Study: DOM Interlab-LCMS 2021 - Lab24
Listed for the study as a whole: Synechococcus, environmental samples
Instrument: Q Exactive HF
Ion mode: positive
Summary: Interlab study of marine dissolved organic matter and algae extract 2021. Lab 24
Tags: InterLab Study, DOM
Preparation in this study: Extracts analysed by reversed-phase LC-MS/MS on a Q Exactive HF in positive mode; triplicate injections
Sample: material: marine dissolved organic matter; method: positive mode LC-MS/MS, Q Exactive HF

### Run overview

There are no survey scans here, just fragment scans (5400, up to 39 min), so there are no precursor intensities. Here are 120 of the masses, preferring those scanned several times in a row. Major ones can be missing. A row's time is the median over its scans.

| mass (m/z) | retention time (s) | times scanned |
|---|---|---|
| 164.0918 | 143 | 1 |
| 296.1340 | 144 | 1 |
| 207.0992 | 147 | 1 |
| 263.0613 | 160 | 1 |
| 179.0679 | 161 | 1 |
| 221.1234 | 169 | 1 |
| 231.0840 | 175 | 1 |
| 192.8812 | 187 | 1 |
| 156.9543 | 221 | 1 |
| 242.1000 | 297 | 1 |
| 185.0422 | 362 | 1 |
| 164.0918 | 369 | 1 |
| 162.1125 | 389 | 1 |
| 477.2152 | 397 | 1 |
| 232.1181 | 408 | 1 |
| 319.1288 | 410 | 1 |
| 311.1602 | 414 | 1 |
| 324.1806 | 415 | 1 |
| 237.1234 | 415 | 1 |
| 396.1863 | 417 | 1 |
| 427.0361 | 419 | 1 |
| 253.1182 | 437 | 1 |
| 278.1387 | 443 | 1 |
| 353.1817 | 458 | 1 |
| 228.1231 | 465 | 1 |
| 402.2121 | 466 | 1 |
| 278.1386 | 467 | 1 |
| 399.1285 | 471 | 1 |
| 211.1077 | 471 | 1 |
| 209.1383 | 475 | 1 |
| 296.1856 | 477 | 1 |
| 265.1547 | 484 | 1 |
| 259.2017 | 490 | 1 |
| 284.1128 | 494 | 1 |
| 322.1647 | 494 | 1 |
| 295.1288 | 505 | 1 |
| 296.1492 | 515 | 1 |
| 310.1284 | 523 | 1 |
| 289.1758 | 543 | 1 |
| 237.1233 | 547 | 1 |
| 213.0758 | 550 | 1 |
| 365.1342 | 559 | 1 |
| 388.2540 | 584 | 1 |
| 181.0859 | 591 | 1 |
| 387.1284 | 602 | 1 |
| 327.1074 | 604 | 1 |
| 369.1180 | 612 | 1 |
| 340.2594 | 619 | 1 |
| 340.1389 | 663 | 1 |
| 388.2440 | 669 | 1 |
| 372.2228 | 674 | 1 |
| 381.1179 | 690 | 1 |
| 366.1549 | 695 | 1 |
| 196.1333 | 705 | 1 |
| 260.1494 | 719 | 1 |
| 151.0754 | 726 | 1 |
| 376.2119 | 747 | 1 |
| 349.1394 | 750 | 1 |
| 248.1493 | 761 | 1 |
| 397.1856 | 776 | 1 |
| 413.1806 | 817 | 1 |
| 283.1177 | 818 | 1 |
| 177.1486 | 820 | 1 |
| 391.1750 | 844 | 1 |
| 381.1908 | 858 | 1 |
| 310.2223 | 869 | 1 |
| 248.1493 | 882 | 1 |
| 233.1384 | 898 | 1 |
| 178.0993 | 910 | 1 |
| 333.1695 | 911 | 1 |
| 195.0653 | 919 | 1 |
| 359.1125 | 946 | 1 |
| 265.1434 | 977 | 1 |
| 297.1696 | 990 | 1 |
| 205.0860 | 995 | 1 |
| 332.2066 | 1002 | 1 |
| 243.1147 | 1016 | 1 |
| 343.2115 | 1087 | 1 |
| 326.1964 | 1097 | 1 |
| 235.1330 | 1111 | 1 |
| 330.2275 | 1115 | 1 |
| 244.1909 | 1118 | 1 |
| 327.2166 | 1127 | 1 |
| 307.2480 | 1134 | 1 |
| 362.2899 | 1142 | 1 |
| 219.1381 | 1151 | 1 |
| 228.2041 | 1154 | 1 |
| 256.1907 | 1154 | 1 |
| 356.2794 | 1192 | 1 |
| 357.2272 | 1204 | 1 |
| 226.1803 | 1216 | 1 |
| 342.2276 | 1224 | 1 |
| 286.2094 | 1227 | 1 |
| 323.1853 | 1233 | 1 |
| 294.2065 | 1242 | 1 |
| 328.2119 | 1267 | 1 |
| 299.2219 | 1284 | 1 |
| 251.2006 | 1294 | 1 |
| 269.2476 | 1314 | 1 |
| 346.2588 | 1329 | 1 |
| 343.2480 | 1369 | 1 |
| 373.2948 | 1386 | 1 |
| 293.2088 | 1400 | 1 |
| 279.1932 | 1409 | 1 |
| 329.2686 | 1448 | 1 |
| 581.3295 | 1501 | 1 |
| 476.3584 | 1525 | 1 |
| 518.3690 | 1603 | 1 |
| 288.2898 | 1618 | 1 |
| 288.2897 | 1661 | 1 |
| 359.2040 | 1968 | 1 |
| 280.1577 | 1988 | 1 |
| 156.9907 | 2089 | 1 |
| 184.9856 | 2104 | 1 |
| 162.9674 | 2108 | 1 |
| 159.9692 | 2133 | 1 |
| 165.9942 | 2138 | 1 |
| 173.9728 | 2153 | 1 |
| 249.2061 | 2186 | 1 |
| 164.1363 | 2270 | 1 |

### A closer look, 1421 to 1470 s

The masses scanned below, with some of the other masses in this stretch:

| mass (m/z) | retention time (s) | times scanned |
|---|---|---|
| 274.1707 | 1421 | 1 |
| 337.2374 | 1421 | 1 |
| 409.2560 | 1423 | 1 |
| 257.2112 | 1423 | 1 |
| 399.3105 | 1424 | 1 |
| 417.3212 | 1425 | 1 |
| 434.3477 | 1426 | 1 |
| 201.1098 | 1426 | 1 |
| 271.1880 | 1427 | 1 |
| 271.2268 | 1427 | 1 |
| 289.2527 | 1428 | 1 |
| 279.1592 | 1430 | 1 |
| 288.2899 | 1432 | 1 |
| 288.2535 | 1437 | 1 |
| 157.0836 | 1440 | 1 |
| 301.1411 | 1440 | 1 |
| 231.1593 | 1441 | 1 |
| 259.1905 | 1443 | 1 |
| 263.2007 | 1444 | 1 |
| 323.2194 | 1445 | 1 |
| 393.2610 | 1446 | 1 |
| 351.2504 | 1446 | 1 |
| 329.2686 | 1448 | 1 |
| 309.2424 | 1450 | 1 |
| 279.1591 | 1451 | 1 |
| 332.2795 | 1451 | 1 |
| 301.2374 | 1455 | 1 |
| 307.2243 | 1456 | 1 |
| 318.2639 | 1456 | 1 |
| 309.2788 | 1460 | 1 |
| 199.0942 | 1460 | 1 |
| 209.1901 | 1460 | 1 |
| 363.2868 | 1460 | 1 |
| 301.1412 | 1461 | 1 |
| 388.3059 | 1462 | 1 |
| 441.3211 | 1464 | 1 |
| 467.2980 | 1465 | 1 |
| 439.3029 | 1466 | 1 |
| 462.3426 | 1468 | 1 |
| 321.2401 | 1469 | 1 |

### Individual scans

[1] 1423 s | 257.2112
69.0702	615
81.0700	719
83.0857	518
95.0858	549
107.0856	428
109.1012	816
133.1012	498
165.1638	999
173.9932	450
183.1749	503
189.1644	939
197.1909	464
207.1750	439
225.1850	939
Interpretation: Ion formula C15H29O3+; adduct and structure open.
Peak formulas, by exact mass:
- 69.0702: C5H9+ (C10H20O3 lost)
- 81.0700: C6H9+ (C9H20O3 lost)
- 83.0857: C6H11+ (C9H18O3 lost)
- 95.0858: C7H11+ (C8H18O3 lost)
- 107.0856: C8H11+
- 109.1012: C8H13+ (C7H16O3 lost)
- 133.1012: C10H13+
- 165.1638: C12H21+ (C3H8O3 lost)
- 183.1749: C12H23O+ (C3H6O2 lost)
- 189.1644: C14H21+
- 197.1909: C13H25O+ (C2H4O2 lost)
- 207.1750: C14H23O+
- 225.1850: C14H25O2+ (CH4O lost)

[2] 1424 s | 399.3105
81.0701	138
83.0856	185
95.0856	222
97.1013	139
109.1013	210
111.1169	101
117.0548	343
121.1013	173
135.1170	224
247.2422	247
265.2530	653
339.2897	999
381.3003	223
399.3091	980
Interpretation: Ion formula C23H43O5+; adduct and structure open. Class: Glycerolipids.
Peak formulas, by exact mass:
- 81.0701: C6H9+
- 83.0856: C6H11+
- 95.0856: C7H11+
- 97.1013: C7H13+
- 109.1013: C8H13+
- 111.1169: C8H15+
- 117.0548: C5H9O3+
- 121.1013: C9H13+
- 135.1170: C10H15+
- 247.2422: C18H31+ (C5H12O5 lost)
- 265.2530: C18H33O+ (C5H10O4 lost)
- 339.2897: C21H39O3+ (C2H4O2 lost)
- 381.3003: C23H41O4+ (H2O lost)
- 399.3091: precursor

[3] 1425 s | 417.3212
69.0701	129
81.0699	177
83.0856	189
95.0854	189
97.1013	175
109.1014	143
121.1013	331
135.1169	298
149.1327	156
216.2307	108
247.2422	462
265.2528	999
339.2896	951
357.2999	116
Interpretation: Ion C23H45O6+, likely [M+H]+ of C23H44O6; structure open.
Peak formulas, by exact mass:
- 69.0701: C5H9+
- 81.0699: C6H9+
- 83.0856: C6H11+
- 95.0854: C7H11+
- 97.1013: C7H13+
- 109.1014: C8H13+
- 121.1013: C9H13+
- 135.1169: C10H15+
- 149.1327: C11H17+
- 265.2528: C18H33O+ (C5H12O5 lost)
- 339.2896: C21H39O3+ (C2H6O3 lost)
- 357.2999: C21H41O4+ (C2H4O2 lost)

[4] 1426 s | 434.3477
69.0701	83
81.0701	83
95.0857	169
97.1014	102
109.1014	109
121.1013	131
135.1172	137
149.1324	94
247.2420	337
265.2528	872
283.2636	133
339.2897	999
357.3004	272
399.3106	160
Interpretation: Appears at about the same time as scan 3, and the two masses fit one molecule, C23H44O6, as [M+H]+ there and [M+NH4]+ here. That would make the ion C23H48NO6+.
Peak formulas, by exact mass:
- 69.0701: C5H9+
- 81.0701: C6H9+
- 95.0857: C7H11+
- 97.1014: C7H13+
- 109.1014: C8H13+
- 121.1013: C9H13+
- 135.1172: C10H15+
- 149.1324: C11H17+
- 283.2636: C18H35O2+ (C5H13NO4 lost)
- 339.2897: C21H39O3+
- 357.3004: C21H41O4+ (C2H7NO2 lost)
- 399.3106: C23H43O5+ (H2O + NH3 lost)

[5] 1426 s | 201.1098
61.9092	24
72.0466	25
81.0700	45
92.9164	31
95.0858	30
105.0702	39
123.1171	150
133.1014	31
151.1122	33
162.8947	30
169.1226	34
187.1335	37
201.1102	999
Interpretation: Best ion formula, uncertain: C8H18NaO4+. The call may need more than this one scan.

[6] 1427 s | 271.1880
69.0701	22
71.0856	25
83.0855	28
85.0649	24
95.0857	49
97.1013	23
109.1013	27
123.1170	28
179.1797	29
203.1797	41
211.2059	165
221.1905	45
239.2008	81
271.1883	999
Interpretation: By mass alone: 71.0856 C5H11+, 69.0701 C5H9+. No formula scored well. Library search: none.

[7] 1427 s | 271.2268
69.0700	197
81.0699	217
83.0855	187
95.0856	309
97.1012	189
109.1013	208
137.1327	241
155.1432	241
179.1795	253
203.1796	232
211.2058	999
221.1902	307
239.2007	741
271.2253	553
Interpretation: Ion formula C16H31O3+; adduct and structure open.
Peak formulas, by exact mass:
- 69.0700: C5H9+
- 81.0699: C6H9+ (C10H22O3 lost)
- 83.0855: C6H11+ (C10H20O3 lost)
- 95.0856: C7H11+ (C9H20O3 lost)
- 97.1012: C7H13+ (C9H18O3 lost)
- 109.1013: C8H13+ (C8H18O3 lost)
- 137.1327: C10H17+ (C6H14O3 lost)
- 155.1432: C10H19O+ (C6H12O2 lost)
- 179.1795: C13H23+ (C3H8O3 lost)
- 203.1796: C15H23+
- 211.2058: C14H27O+ (C2H4O2 lost)
- 221.1902: C15H25O+
- 239.2007: C15H27O2+ (CH4O lost)
- 271.2253: precursor

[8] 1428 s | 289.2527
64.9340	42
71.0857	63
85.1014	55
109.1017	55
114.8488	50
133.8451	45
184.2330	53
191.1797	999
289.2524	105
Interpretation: Ion formula C20H33O+; adduct and structure open.
Chance of each structure for C20H34O2 [M+H-H2O]+:
- C=C1CCC2C(C)(C)CCCC2(C)C1CC=C(CO)CCO 0.08
- CC(=CCO)C(O)CC1(C)C(C)CCC2(C)C(C)=CCCC21 0.05
- C=C1CCC2C(C)(C)CCCC2(C)C1CC(O)C(C)=CCO 0.04
- other 0.83
Peak formulas, by exact mass:
- 71.0857: C5H11+
- 85.1014: C6H13+
- 109.1017: C8H13+ (C12H20O lost)
- 191.1797: C14H23+ (C6H10O lost)
- 289.2524: precursor

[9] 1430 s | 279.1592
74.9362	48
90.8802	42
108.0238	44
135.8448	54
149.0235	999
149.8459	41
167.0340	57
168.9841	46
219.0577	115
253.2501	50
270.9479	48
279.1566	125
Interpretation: Ion C16H23O4+, likely [M+H]+ of C16H22O4; structure open. Class: Benzene and substituted derivatives.
Chance of each structure for C16H22O4 [M+H]+:
- Diisobutyl phthalate, CC(C)COC(=O)c1ccccc1C(=O)OCC(C)C 0.11
- Dibutyl phthalate, CCCCOC(=O)c1ccccc1C(=O)OCCCC 0.07
- Octyl hydrogen phthalate, CCCCCCCCOC(=O)c1ccccc1C(=O)O 0.06
- 2-Methyl butyl propyl phthalate, CCCOC(=O)c1ccccc1C(=O)OCC(C)CC 0.05
- other 0.71
Peak formulas, by exact mass:
- 149.0235: C8H5O3+ (C8H18O lost)
- 167.0340: C8H7O4+ (C8H16 lost)
- 279.1566: precursor

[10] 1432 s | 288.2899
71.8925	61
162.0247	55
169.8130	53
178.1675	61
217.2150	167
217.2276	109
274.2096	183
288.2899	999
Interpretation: Best ion formula, uncertain: C17H38NO2+.

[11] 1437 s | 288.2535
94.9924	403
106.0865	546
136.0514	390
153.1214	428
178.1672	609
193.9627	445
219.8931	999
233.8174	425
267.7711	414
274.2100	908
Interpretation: Best ion formula, uncertain: C16H34NO3+.

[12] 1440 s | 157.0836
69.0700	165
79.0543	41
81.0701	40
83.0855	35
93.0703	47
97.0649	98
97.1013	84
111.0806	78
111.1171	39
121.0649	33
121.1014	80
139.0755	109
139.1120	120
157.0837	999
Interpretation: Ion C6H14NaO3+, likely [M+Na]+ of C6H14O3; structure open.

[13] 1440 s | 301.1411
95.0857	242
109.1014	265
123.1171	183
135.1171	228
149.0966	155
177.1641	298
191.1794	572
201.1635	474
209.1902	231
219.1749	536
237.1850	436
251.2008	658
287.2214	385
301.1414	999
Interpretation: Ion formula C16H22NaO4+; adduct and structure open. This ion alone may not settle the call.

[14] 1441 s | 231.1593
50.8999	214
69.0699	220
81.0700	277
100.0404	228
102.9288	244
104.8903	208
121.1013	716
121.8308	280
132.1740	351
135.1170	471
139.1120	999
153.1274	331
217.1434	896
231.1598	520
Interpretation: Best ion formula, uncertain: C12H23O4+.
Peak formulas, by exact mass:
- 69.0699: C5H9+ (C7H14O4 lost)
- 81.0700: C6H9+ (C6H14O4 lost)
- 121.1013: C9H13+
- 135.1170: C10H15+
- 139.1120: C9H15O+ (C3H8O3 lost)
- 153.1274: C10H17O+ (C2H6O3 lost)
- 217.1434: C11H21O4+ (CH2 lost)
- 231.1598: precursor

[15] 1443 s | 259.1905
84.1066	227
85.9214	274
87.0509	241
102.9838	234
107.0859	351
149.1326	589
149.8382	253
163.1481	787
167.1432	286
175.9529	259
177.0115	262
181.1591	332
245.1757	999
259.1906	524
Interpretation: Best ion formula, uncertain: C14H27O4+.
Peak formulas, by exact mass:
- 107.0859: C8H11+
- 149.1326: C11H17+
- 163.1481: C12H19+
- 167.1432: C11H19O+ (C3H8O3 lost)
- 181.1591: C12H21O+ (C2H6O3 lost)
- 245.1757: C13H25O4+ (CH2 lost)
- 259.1906: precursor

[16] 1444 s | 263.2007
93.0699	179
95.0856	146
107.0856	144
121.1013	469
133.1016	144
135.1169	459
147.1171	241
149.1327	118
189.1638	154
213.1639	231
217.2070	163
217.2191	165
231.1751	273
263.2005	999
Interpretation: Ion formula C17H27O2+; adduct and structure open.
Peak formulas, by exact mass:
- 93.0699: C7H9+ (C10H18O2 lost)
- 95.0856: C7H11+ (C10H16O2 lost)
- 107.0856: C8H11+ (C9H16O2 lost)
- 121.1013: C9H13+ (C8H14O2 lost)
- 133.1016: C10H13+ (C7H14O2 lost)
- 135.1169: C10H15+ (C7H12O2 lost)
- 147.1171: C11H15+ (C6H12O2 lost)
- 149.1327: C11H17+ (C6H10O2 lost)
- 189.1638: C14H21+ (C3H6O2 lost)
- 213.1639: C16H21+
- 231.1751: C16H23O+ (CH4O lost)
- 263.2005: precursor

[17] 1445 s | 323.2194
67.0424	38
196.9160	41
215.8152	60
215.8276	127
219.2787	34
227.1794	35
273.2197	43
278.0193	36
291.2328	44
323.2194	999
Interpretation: Best ion formula, uncertain: C17H32NaO4+. This ion alone may not settle the call.

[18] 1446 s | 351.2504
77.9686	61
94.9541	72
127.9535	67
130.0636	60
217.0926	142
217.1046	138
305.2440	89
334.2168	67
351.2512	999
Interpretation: Best ion formula, uncertain: C19H36NaO4+. This scan alone may not settle the call.

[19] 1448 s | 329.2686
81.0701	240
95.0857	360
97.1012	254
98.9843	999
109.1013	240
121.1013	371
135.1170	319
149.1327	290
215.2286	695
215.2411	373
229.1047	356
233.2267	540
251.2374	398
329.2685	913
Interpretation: Best ion formula, uncertain: C19H37O4+.
Peak formulas, by exact mass:
- 81.0701: C6H9+
- 95.0857: C7H11+
- 97.1012: C7H13+
- 109.1013: C8H13+
- 121.1013: C9H13+
- 135.1170: C10H15+
- 149.1327: C11H17+
- 233.2267: C17H29+
- 251.2374: C17H31O+ (C2H6O3 lost)
- 329.2685: precursor

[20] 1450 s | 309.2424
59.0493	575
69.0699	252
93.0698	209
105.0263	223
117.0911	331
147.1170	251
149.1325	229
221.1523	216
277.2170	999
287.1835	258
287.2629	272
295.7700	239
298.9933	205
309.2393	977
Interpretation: Best ion formula, uncertain: C19H33O3+.
Peak formulas, by exact mass:
- 59.0493: C3H7O+
- 69.0699: C5H9+
- 93.0698: C7H9+
- 117.0911: C6H13O2+ (C13H20O lost)
- 147.1170: C11H15+ (C8H18O3 lost)
- 149.1325: C11H17+ (C8H16O3 lost)
- 277.2170: C18H29O2+ (CH4O lost)
- 309.2393: precursor

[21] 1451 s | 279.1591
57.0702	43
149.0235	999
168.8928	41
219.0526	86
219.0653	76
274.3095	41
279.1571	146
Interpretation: Ion C16H23O4+, likely [M+H]+ of C16H22O4; structure open. Class: Benzene and substituted derivatives. This scan alone may not settle the call.
Chance of each structure for C16H22O4 [M+H]+:
- Dibutyl phthalate, CCCCOC(=O)c1ccccc1C(=O)OCCCC 0.28
- Diisobutyl phthalate, CC(C)COC(=O)c1ccccc1C(=O)OCC(C)C 0.14
- MEHP, CCCCC(CC)COC(=O)c1ccccc1C(=O)O 0.04
- Octyl hydrogen phthalate, CCCCCCCCOC(=O)c1ccccc1C(=O)O 0.04
- other 0.50
Peak formulas, by exact mass:
- 57.0702: C4H9+
- 149.0235: C8H5O3+ (C8H18O lost)
- 279.1571: precursor

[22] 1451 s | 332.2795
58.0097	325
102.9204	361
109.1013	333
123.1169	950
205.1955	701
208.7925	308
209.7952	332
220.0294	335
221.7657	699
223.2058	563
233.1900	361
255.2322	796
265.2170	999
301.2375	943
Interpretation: Ion C18H38NO4+, likely [M+NH4]+ of C18H34O4; structure open. Class: Fatty Acyls.
Peak formulas, by exact mass:
- 109.1013: C8H13+
- 123.1169: C9H15+
- 205.1955: C15H25+
- 223.2058: C15H27O+
- 233.1900: C16H25O+
- 255.2322: C16H31O2+ (C2H7NO2 lost)
- 265.2170: C17H29O2+
- 301.2375: C17H33O4+ (CH5N lost)

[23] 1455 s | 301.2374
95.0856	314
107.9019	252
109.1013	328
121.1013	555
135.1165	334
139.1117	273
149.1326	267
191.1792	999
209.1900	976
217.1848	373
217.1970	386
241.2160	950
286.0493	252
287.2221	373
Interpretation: Ion C17H33O4+, likely [M+H]+ of C17H32O4; structure open.
Peak formulas, by exact mass:
- 95.0856: C7H11+
- 109.1013: C8H13+ (C9H20O4 lost)
- 121.1013: C9H13+
- 135.1165: C10H15+
- 139.1117: C9H15O+ (C8H18O3 lost)
- 149.1326: C11H17+
- 191.1792: C14H23+
- 209.1900: C14H25O+ (C3H8O3 lost)
- 241.2160: C15H29O2+ (C2H4O2 lost)
- 287.2221: C16H31O4+ (CH2 lost)

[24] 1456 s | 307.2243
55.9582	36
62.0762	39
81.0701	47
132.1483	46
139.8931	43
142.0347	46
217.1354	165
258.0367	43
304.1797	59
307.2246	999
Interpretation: Ion formula C17H32NaO3+; adduct and structure open. This ion alone may not settle the call.

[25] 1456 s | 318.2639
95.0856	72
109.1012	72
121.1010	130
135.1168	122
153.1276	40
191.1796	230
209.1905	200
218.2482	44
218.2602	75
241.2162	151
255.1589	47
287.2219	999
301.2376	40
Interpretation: Ion C17H36NO4+, likely [M+NH4]+ of C17H32O4; structure open.
Peak formulas, by exact mass:
- 95.0856: C7H11+
- 109.1012: C8H13+
- 121.1010: C9H13+
- 135.1168: C10H15+
- 153.1276: C10H17O+
- 191.1796: C14H23+
- 209.1905: C14H25O+
- 241.2162: C15H29O2+ (C2H7NO2 lost)
- 287.2219: C16H31O4+ (CH5N lost)
- 301.2376: C17H33O4+ (NH3 lost)

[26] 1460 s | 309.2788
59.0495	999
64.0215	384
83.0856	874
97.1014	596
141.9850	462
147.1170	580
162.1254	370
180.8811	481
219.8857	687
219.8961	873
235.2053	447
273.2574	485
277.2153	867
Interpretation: Best ion formula, uncertain: C20H37O2+.

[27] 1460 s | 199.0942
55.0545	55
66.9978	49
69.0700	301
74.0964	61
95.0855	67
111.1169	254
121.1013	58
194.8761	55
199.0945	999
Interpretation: Best ion formula, uncertain: C8H16NaO4+.
Peak formulas, by exact mass:
- 55.0545: C4H7+ (C4H9NaO4 lost)
- 69.0700: C5H9+ (C3H7NaO4 lost)
- 95.0855: C7H11+
- 199.0945: precursor

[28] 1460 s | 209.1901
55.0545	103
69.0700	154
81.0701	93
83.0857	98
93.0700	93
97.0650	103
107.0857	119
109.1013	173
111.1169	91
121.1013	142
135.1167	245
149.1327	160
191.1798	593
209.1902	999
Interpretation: Ion formula C14H25O+; adduct and structure open. Class: Fatty Acyls.
Peak formulas, by exact mass:
- 55.0545: C4H7+ (C10H18O lost)
- 69.0700: C5H9+ (C9H16O lost)
- 81.0701: C6H9+ (C8H16O lost)
- 83.0857: C6H11+ (C8H14O lost)
- 93.0700: C7H9+ (C7H16O lost)
- 97.0650: C6H9O+ (C8H16 lost)
- 107.0857: C8H11+ (C6H14O lost)
- 109.1013: C8H13+ (C6H12O lost)
- 111.1169: C8H15+ (C6H10O lost)
- 121.1013: C9H13+ (C5H12O lost)
- 135.1167: C10H15+ (C4H10O lost)
- 149.1327: C11H17+ (C3H8O lost)
- 191.1798: C14H23+ (H2O lost)
- 209.1902: precursor

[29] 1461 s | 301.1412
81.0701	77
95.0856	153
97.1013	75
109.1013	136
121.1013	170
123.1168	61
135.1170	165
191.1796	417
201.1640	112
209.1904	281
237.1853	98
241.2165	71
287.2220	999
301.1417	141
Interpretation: Best ion formula, uncertain: C16H22NaO4+. This ion alone may not settle the call. Some main peaks are unassigned, so the spectrum may be mixed.

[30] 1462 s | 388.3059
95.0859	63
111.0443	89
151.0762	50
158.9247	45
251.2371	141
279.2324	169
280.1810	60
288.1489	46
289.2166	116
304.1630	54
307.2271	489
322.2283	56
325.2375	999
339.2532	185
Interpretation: Ion C21H42NO5+, likely [M+NH4]+ of C21H38O5; structure open.
Peak formulas, by exact mass:
- 95.0859: C7H11+
- 111.0443: C6H7O2+
- 151.0762: C9H11O2+
- 251.2371: C17H31O+ (C4H11NO4 lost)
- 279.2324: C18H31O2+
- 289.2166: C19H29O2+
- 307.2271: C19H31O3+
- 325.2375: C19H33O4+
- 339.2532: C20H35O4+

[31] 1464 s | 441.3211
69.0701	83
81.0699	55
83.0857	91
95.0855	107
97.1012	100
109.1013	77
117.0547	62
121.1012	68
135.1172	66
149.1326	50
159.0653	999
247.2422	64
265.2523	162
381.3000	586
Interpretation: Ion C25H45O6+, likely [M+H]+ of C25H44O6; structure open. Class: Glycerolipids.
Peak formulas, by exact mass:
- 69.0701: C5H9+
- 81.0699: C6H9+
- 83.0857: C6H11+
- 95.0855: C7H11+
- 97.1012: C7H13+
- 109.1013: C8H13+
- 117.0547: C5H9O3+
- 121.1012: C9H13+
- 135.1172: C10H15+
- 149.1326: C11H17+
- 159.0653: C7H11O4+
- 247.2422: C18H31+ (C7H14O6 lost)
- 265.2523: C18H33O+ (C7H12O5 lost)
- 381.3000: C23H41O4+ (C2H4O2 lost)

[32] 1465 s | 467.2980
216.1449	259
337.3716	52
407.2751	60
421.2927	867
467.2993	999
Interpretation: Best ion formula, uncertain: C24H44NaO7+.
Peak formulas, by exact mass:
- 421.2927: C23H42NaO5+ (CH2O2 lost)
- 467.2993: precursor

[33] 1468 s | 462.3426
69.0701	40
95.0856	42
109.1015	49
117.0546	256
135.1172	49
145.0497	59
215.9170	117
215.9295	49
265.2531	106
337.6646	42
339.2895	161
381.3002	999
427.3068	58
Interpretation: Ion C24H48NO7+, likely [M+NH4]+ of C24H44O7; structure open.
Peak formulas, by exact mass:
- 69.0701: C5H9+
- 95.0856: C7H11+
- 109.1015: C8H13+
- 117.0546: C5H9O3+
- 135.1172: C10H15+
- 145.0497: C6H9O4+
- 265.2531: C18H33O+ (C6H15NO6 lost)
- 339.2895: C21H39O3+ (C3H9NO4 lost)
- 381.3002: C23H41O4+
- 427.3068: C24H43O6+ (H2O + NH3 lost)

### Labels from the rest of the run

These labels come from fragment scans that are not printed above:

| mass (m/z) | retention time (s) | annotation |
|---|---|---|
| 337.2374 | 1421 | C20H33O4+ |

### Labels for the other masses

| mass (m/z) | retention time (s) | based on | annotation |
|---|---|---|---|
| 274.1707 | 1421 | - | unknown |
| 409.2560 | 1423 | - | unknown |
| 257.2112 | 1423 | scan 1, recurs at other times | C15H29O3+ (perhaps background, or a peak's tail) |
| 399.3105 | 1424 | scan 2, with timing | probably [M+H-H2O]+ of the molecule that gives 417.3212 (C23H44O6) |
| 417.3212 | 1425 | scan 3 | probably C23H44O6 [M+H]+ |
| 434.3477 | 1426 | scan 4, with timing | probably [M+NH4]+ of the molecule that gives 417.3212 (C23H44O6) |
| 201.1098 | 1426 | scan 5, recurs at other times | tentatively C8H18NaO4+ (perhaps background, or a peak's tail) |
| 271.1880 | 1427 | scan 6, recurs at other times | unknown (perhaps background, or a peak's tail) |
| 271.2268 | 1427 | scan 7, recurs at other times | C16H31O3+ (perhaps background, or a peak's tail) |
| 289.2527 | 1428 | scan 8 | C20H33O+ |
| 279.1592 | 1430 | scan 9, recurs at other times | probably C16H22O4 [M+H]+ (perhaps background, or a peak's tail) |
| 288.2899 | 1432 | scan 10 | tentatively C17H38NO2+ |
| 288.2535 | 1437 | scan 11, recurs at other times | tentatively C16H34NO3+ (perhaps background, or a peak's tail) |
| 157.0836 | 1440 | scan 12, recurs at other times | probably C6H14O3 [M+Na]+ (perhaps background, or a peak's tail) |
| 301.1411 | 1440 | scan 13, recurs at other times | probably C16H22NaO4+ (perhaps background, or a peak's tail) |
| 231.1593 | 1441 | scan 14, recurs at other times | tentatively C12H23O4+ (perhaps background, or a peak's tail) |
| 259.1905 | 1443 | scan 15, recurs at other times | tentatively C14H27O4+ (perhaps background, or a peak's tail) |
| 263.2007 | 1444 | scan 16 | C17H27O2+ |
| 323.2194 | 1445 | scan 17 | tentatively C17H32NaO4+ |
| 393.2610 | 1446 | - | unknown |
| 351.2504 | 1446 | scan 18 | tentatively C19H36NaO4+ |
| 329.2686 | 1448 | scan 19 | tentatively C19H37O4+ |
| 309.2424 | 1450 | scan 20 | tentatively C19H33O3+ |
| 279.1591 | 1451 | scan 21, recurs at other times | probably C16H22O4 [M+H]+ (perhaps background, or a peak's tail) |
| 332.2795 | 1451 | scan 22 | probably C18H34O4 [M+NH4]+ |
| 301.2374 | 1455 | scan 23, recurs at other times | probably C17H32O4 [M+H]+ (perhaps background, or a peak's tail) |
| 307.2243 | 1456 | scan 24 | probably C17H32NaO3+ |
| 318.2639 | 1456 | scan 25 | probably C17H32O4 [M+NH4]+ |
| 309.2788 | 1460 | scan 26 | tentatively C20H37O2+ |
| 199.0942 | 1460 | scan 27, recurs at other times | tentatively C8H16NaO4+ (perhaps background, or a peak's tail) |
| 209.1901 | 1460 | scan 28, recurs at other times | C14H25O+ (perhaps background, or a peak's tail) |
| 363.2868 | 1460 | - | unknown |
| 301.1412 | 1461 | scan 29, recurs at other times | tentatively C16H22NaO4+ (the spectrum may be mixed) (perhaps background, or a peak's tail) |
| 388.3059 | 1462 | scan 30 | probably C21H38O5 [M+NH4]+ |
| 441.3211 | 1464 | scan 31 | probably C25H44O6 [M+H]+ |
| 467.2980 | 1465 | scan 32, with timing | probably [M+Na]+ of the molecule that gives 462.3426 (C24H44O7) |
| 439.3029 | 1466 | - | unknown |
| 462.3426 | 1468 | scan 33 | probably C24H44O7 [M+NH4]+ |
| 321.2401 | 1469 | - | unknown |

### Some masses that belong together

- At 1425 s, 3 masses probably come from one molecule, C23H44O6: 417.3212 [M+H]+, 434.3477 [M+NH4]+ and 399.3105 [M+H-H2O]+.
- At 1468 s, 2 masses probably come from one molecule, C24H44O7: 462.3426 [M+NH4]+ and 467.2980 [M+Na]+.